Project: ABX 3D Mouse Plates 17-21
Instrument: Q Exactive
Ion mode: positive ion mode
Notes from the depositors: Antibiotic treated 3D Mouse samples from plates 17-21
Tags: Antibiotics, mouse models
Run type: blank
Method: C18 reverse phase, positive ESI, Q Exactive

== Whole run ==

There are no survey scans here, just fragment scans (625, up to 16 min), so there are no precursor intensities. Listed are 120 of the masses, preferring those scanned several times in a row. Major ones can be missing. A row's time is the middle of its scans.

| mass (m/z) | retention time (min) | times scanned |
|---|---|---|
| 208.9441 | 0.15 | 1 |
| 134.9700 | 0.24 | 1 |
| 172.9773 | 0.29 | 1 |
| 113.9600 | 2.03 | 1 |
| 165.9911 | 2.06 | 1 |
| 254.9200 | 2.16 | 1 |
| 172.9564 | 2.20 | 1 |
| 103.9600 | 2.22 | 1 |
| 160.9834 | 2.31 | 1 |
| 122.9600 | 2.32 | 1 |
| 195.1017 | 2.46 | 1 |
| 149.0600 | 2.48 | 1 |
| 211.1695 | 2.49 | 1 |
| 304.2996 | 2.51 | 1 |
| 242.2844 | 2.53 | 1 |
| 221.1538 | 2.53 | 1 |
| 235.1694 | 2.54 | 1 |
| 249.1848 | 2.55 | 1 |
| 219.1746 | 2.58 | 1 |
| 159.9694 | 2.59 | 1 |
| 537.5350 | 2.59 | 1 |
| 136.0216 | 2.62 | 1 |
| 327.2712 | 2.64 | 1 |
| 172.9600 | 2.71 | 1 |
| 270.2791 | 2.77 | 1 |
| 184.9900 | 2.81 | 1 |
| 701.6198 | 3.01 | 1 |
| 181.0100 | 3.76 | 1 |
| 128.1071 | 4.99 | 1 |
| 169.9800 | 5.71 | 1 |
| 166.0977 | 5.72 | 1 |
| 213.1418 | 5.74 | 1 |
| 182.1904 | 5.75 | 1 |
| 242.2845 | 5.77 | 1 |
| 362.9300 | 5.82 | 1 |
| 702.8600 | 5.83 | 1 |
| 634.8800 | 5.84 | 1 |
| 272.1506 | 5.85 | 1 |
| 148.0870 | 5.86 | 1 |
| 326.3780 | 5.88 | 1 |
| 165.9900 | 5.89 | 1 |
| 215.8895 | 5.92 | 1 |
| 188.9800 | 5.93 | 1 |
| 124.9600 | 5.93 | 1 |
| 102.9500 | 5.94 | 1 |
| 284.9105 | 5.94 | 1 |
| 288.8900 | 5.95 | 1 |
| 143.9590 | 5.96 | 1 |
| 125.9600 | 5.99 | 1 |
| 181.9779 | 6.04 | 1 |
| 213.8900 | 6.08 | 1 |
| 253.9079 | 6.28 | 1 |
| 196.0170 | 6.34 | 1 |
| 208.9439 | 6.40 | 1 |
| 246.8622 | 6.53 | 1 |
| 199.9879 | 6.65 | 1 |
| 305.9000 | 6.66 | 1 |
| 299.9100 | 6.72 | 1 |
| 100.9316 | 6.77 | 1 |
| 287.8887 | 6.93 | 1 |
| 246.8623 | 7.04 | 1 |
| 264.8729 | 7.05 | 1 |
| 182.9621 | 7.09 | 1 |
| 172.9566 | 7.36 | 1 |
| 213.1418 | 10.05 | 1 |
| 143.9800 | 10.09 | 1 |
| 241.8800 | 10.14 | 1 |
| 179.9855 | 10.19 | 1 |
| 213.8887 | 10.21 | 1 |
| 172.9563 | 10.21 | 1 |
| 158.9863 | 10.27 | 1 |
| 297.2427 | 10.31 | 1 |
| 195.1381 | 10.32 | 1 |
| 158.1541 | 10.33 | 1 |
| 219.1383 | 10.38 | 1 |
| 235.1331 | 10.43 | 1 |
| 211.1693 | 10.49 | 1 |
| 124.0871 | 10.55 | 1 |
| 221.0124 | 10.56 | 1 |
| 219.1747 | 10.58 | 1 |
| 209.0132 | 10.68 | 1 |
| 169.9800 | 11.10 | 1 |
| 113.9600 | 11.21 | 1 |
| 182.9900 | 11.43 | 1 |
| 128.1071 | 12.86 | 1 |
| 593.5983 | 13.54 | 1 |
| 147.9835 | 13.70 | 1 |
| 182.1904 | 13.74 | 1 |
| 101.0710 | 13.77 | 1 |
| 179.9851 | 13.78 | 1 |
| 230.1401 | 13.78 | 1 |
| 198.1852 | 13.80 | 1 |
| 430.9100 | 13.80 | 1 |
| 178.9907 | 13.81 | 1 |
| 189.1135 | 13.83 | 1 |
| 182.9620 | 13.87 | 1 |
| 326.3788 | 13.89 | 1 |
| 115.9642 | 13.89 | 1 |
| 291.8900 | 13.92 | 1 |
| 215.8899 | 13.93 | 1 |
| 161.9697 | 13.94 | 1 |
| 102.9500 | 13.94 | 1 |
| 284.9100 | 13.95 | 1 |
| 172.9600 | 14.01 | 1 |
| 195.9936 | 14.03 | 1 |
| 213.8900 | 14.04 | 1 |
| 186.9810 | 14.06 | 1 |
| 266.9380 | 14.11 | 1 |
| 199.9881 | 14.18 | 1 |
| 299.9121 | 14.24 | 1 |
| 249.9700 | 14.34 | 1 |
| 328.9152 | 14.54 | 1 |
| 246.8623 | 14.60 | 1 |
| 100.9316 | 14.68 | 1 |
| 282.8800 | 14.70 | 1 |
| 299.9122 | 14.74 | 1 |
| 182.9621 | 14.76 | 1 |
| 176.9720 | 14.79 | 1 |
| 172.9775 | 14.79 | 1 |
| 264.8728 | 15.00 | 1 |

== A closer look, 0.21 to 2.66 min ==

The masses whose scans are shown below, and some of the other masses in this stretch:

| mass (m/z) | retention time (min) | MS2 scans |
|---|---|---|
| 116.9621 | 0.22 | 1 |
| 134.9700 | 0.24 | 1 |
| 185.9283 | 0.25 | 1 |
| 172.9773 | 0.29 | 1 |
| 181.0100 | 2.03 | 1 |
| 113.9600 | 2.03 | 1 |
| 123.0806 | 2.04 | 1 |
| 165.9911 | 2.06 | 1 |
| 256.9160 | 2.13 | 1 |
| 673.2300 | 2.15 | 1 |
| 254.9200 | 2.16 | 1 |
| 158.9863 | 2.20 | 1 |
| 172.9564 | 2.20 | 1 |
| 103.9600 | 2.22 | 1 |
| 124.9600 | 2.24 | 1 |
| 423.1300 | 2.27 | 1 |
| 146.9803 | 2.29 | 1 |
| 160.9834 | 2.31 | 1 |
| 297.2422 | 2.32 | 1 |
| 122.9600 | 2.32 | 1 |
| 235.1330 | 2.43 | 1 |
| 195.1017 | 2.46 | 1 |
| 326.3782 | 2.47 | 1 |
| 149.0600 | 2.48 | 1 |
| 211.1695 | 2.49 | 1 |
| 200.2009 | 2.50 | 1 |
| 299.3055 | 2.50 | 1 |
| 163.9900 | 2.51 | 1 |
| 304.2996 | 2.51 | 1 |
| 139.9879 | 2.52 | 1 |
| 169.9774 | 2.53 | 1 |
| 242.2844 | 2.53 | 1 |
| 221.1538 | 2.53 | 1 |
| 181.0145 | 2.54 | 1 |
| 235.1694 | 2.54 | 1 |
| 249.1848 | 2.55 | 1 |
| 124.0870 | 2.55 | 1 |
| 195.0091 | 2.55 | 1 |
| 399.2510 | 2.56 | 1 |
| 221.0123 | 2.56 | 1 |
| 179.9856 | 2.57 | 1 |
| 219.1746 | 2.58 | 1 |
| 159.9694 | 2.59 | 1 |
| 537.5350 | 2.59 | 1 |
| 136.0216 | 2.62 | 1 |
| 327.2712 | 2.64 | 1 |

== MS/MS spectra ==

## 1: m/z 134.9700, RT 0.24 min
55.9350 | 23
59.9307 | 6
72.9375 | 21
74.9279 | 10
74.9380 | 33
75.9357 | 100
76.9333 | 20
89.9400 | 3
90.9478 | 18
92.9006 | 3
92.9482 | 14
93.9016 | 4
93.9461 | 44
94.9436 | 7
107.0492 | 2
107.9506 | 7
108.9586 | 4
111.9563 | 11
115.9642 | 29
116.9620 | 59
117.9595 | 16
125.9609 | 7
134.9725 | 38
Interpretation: Likely inorganic or metal-containing ion. (p = 0.80)

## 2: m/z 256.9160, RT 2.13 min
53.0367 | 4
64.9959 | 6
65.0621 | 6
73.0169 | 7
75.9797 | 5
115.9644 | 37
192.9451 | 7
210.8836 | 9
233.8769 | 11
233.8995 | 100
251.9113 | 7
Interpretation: Likely inorganic or metal-containing ion. (p = 0.80)

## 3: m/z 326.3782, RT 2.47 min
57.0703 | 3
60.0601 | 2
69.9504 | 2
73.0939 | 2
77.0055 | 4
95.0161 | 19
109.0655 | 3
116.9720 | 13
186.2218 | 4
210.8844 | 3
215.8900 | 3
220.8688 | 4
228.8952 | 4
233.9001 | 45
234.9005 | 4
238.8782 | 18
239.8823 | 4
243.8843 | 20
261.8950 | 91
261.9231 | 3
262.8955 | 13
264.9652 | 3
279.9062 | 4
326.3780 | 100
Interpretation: Tentative composition C22H48N+. Some main peaks are unassigned, so the spectrum may be mixed.

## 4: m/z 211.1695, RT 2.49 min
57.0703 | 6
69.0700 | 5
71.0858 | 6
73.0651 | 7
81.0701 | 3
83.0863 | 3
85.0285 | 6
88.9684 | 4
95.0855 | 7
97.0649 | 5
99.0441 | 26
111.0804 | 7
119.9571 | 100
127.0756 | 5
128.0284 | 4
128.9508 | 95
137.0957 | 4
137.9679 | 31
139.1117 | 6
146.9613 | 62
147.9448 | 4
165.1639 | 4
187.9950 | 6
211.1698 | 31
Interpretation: Tentative composition C13H23O2+. Some main peaks are unassigned, so the spectrum may be mixed.

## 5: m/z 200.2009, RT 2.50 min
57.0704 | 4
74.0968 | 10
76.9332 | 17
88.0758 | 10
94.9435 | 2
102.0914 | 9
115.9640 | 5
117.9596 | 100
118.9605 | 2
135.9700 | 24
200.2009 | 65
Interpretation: Tentative composition C12H26NO+. Some main peaks are unassigned, so the spectrum may be mixed.

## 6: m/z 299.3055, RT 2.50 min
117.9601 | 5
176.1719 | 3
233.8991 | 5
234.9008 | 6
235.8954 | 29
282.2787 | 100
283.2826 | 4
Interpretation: Likely N-(4-aminobutyl)tetradecanamide, CCCCCCCCCCCCCC(=O)NCCCCN or a close isomer (C18H38N2O, [M+H]+). (p = 0.74).
Possible structures for C18H38N2O [M+H]+ (probability): N-(4-aminobutyl)tetradecanamide, CCCCCCCCCCCCCC(=O)NCCCCN (20%) | N-(2-aminoethyl)hexadecanamide, CCCCCCCCCCCCCCCC(=O)NCCN (15%) | CCCCCCCCCCCCC(=O)NCCCCCN (in silico) (3%) | other (62%)
Peaks: m/z 282.2787 C18H36NO+ (NH3 lost)

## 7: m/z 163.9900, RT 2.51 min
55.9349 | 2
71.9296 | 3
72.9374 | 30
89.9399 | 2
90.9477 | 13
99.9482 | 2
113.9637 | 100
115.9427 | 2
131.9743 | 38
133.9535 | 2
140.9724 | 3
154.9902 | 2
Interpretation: Likely inorganic or metal-containing ion. (p = 0.80)

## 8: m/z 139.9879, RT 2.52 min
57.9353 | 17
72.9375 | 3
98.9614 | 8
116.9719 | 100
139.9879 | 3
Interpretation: Likely inorganic or metal-containing ion. (p = 0.80)

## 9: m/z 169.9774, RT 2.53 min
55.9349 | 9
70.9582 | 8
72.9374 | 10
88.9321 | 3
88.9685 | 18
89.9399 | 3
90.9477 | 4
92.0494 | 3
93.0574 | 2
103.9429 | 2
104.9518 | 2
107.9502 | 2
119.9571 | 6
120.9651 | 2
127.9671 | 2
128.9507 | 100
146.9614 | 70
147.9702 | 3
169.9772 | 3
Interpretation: Likely inorganic or metal-containing ion. (p = 0.80)

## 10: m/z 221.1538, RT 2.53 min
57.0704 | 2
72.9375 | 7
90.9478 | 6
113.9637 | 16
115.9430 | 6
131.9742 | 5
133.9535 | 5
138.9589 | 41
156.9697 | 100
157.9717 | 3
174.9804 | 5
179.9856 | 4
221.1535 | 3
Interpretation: Tentative composition C14H21O2+. This ion alone may not settle the call. Some main peaks are unassigned, so the spectrum may be mixed.

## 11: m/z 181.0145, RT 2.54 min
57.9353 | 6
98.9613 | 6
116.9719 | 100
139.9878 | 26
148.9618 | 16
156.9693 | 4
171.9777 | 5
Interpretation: Likely inorganic or metal-containing ion. (p = 0.80)

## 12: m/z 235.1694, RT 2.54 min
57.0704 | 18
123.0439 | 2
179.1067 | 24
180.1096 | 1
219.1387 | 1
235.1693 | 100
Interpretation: Tentatively 3,5-Ditert-butyl-4-hydroxybenzaldehyde, CC(C)(C)c1cc(C=O)cc(C(C)(C)C)c1O or a related isomer (C15H22O2, [M+H]+). (p = 0.59).
Possible structures for C15H22O2 [M+H]+ (probability): 3,5-Ditert-butyl-4-hydroxybenzaldehyde, CC(C)(C)c1cc(C=O)cc(C(C)(C)C)c1O (44%) | 3,5-Di-tert-butylsalicylaldehyde, CC(C)(C)c1cc(C=O)c(O)c(C(C)(C)C)c1 (6%) | other (50%)
Peaks: m/z 235.1693 C15H23O2+ precursor | m/z 179.1067 C11H15O2+ (C4H8 lost) | m/z 123.0439 C7H7O2+ | m/z 57.0704 C4H9+

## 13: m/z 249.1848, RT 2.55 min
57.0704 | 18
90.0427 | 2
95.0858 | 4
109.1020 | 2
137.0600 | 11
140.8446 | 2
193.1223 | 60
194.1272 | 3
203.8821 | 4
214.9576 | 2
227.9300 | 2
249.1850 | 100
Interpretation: Likely 3',5'-Bis(tert-butyl)-4'-hydroxyacetophenone, CC(=O)c1cc(C(C)(C)C)c(O)c(C(C)(C)C)c1 or a close isomer (C16H24O2, [M+H]+). (p = 0.71).
Possible structures for C16H24O2 [M+H]+ (probability): 3',5'-Bis(tert-butyl)-4'-hydroxyacetophenone, CC(=O)c1cc(C(C)(C)C)c(O)c(C(C)(C)C)c1 (37%) | 1-(3,5-ditert-butyl-2-hydroxyphenyl)ethanone, CC(=O)c1cc(C(C)(C)C)cc(C(C)(C)C)c1O (3%) | 7-tert-butyl-2,2,8-trimethyl-3,4-dihydrochromen-6-ol, Cc1c2c(cc(O)c1C(C)(C)C)CCC(C)(C)O2 (3%) | other (57%)
Peaks: m/z 249.1850 C16H25O2+ precursor | m/z 193.1223 C12H17O2+ (C4H8 lost) | m/z 137.0600 C8H9O2+ | m/z 95.0858 C7H11+ | m/z 57.0704 C4H9+

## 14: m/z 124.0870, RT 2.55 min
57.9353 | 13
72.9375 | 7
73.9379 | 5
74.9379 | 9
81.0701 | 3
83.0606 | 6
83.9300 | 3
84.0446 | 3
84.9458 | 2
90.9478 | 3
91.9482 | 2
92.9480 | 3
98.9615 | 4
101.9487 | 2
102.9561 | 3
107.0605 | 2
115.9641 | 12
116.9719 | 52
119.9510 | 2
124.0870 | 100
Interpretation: Likely inorganic or metal-containing ion. (p = 0.80)

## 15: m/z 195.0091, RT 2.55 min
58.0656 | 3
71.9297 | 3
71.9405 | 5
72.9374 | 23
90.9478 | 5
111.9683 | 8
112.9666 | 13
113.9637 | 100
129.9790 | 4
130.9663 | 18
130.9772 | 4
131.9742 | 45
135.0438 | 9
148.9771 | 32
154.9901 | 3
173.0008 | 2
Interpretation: Likely inorganic or metal-containing ion. (p = 0.80)

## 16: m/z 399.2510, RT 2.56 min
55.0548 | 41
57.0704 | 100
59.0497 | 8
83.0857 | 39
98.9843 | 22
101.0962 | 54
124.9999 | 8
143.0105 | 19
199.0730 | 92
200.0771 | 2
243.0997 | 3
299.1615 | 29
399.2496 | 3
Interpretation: Tentatively Tri(butoxyethyl)phosphate, CCCCOCCOP(=O)(OCCOCCCC)OCCOCCCC (C18H39O7P, [M+H]+). (p = 0.51). Class: Organic phosphoric acids and derivatives.
Possible structures for C18H39O7P [M+H]+ (probability): Tri(butoxyethyl)phosphate, CCCCOCCOP(=O)(OCCOCCCC)OCCOCCCC (51%) | other (49%)
Peaks: m/z 399.2496 C18H40O7P+ precursor | m/z 299.1615 C12H28O6P+ | m/z 199.0730 C6H16O5P+ | m/z 143.0105 C2H8O5P+ | m/z 124.9999 C2H6O4P+ | m/z 101.0962 C6H13O+ | m/z 98.9843 H4O4P+ | m/z 83.0857 C6H11+ | m/z 59.0497 C3H7O+ | m/z 57.0704 C4H9+ | m/z 55.0548 C4H7+

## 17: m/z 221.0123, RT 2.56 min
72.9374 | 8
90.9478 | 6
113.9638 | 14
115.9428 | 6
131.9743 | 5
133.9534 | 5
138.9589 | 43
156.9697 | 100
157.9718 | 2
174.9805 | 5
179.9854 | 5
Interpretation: Likely inorganic or metal-containing ion. (p = 0.80)

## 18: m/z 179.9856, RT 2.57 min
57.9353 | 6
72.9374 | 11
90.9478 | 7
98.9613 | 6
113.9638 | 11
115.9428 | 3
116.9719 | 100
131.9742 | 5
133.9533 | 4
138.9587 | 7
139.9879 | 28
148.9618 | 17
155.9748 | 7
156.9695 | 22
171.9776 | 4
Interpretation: Probably not a sample metabolite as such: iron adduct ion, FeC5H6N3O+. (p = 0.97)

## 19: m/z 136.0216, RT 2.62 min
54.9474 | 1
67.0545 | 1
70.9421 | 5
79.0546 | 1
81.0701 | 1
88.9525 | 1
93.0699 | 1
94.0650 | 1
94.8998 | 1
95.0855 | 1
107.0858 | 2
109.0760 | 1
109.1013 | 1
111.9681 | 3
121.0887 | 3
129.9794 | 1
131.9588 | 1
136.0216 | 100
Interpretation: Formula: undetermined. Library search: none.

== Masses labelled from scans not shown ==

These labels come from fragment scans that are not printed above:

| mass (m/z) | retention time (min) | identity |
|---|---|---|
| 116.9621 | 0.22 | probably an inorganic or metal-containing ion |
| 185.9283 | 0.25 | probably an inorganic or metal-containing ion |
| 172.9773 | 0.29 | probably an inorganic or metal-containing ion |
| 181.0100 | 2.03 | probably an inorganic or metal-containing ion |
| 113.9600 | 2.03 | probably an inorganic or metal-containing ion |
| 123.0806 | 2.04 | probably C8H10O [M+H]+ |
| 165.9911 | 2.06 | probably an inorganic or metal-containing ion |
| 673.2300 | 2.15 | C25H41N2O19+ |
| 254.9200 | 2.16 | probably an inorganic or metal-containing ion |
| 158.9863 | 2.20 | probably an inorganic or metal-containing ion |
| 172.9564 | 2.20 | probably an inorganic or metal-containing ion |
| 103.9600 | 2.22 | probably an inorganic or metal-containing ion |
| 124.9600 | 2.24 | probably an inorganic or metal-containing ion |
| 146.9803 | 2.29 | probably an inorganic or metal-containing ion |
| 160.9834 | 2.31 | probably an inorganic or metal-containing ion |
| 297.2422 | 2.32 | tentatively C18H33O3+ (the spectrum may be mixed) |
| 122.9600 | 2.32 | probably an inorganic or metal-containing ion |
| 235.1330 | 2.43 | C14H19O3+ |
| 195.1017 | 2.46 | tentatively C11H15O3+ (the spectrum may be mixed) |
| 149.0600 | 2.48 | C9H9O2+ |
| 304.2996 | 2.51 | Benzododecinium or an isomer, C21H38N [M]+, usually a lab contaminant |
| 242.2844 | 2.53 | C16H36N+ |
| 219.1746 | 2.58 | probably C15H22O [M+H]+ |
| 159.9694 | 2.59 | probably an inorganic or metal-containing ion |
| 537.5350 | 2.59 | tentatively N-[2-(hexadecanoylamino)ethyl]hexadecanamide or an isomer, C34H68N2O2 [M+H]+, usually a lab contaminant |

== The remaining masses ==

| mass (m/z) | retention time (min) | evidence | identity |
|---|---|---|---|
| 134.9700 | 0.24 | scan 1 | probably an inorganic or metal-containing ion |
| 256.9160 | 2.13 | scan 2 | probably an inorganic or metal-containing ion |
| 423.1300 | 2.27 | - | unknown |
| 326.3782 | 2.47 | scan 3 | tentatively C22H48N+ (the spectrum may be mixed) |
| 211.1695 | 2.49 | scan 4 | tentatively C13H23O2+ (the spectrum may be mixed) |
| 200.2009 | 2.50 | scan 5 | tentatively C12H26NO+ (the spectrum may be mixed) |
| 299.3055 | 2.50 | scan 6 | likely N-(4-aminobutyl)tetradecanamide or an isomer, C18H38N2O [M+H]+ |
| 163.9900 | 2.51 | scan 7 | probably an inorganic or metal-containing ion |
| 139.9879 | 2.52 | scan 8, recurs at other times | probably an inorganic or metal-containing ion (perhaps background, or a peak's tail) |
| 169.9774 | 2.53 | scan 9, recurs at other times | probably an inorganic or metal-containing ion (perhaps background, or a peak's tail) |
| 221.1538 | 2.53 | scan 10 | tentatively C14H21O2+ (the spectrum may be mixed) |
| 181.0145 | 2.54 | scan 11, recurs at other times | probably an inorganic or metal-containing ion (perhaps background, or a peak's tail) |
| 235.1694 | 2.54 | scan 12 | tentatively 3,5-Ditert-butyl-4-hydroxybenzaldehyde or an isomer, C15H22O2 [M+H]+, usually a lab contaminant |
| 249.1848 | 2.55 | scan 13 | likely 3',5'-Bis(tert-butyl)-4'-hydroxyacetophenone or an isomer, C16H24O2 [M+H]+, usually a lab contaminant |
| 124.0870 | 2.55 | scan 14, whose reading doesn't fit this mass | unknown |
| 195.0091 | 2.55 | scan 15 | probably an inorganic or metal-containing ion |
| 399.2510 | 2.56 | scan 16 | tentatively Tri(butoxyethyl)phosphate, C18H39O7P [M+H]+, usually a lab contaminant |
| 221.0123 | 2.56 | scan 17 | probably an inorganic or metal-containing ion |
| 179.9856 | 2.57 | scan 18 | probably an iron adduct ion |
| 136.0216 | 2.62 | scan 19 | unknown |
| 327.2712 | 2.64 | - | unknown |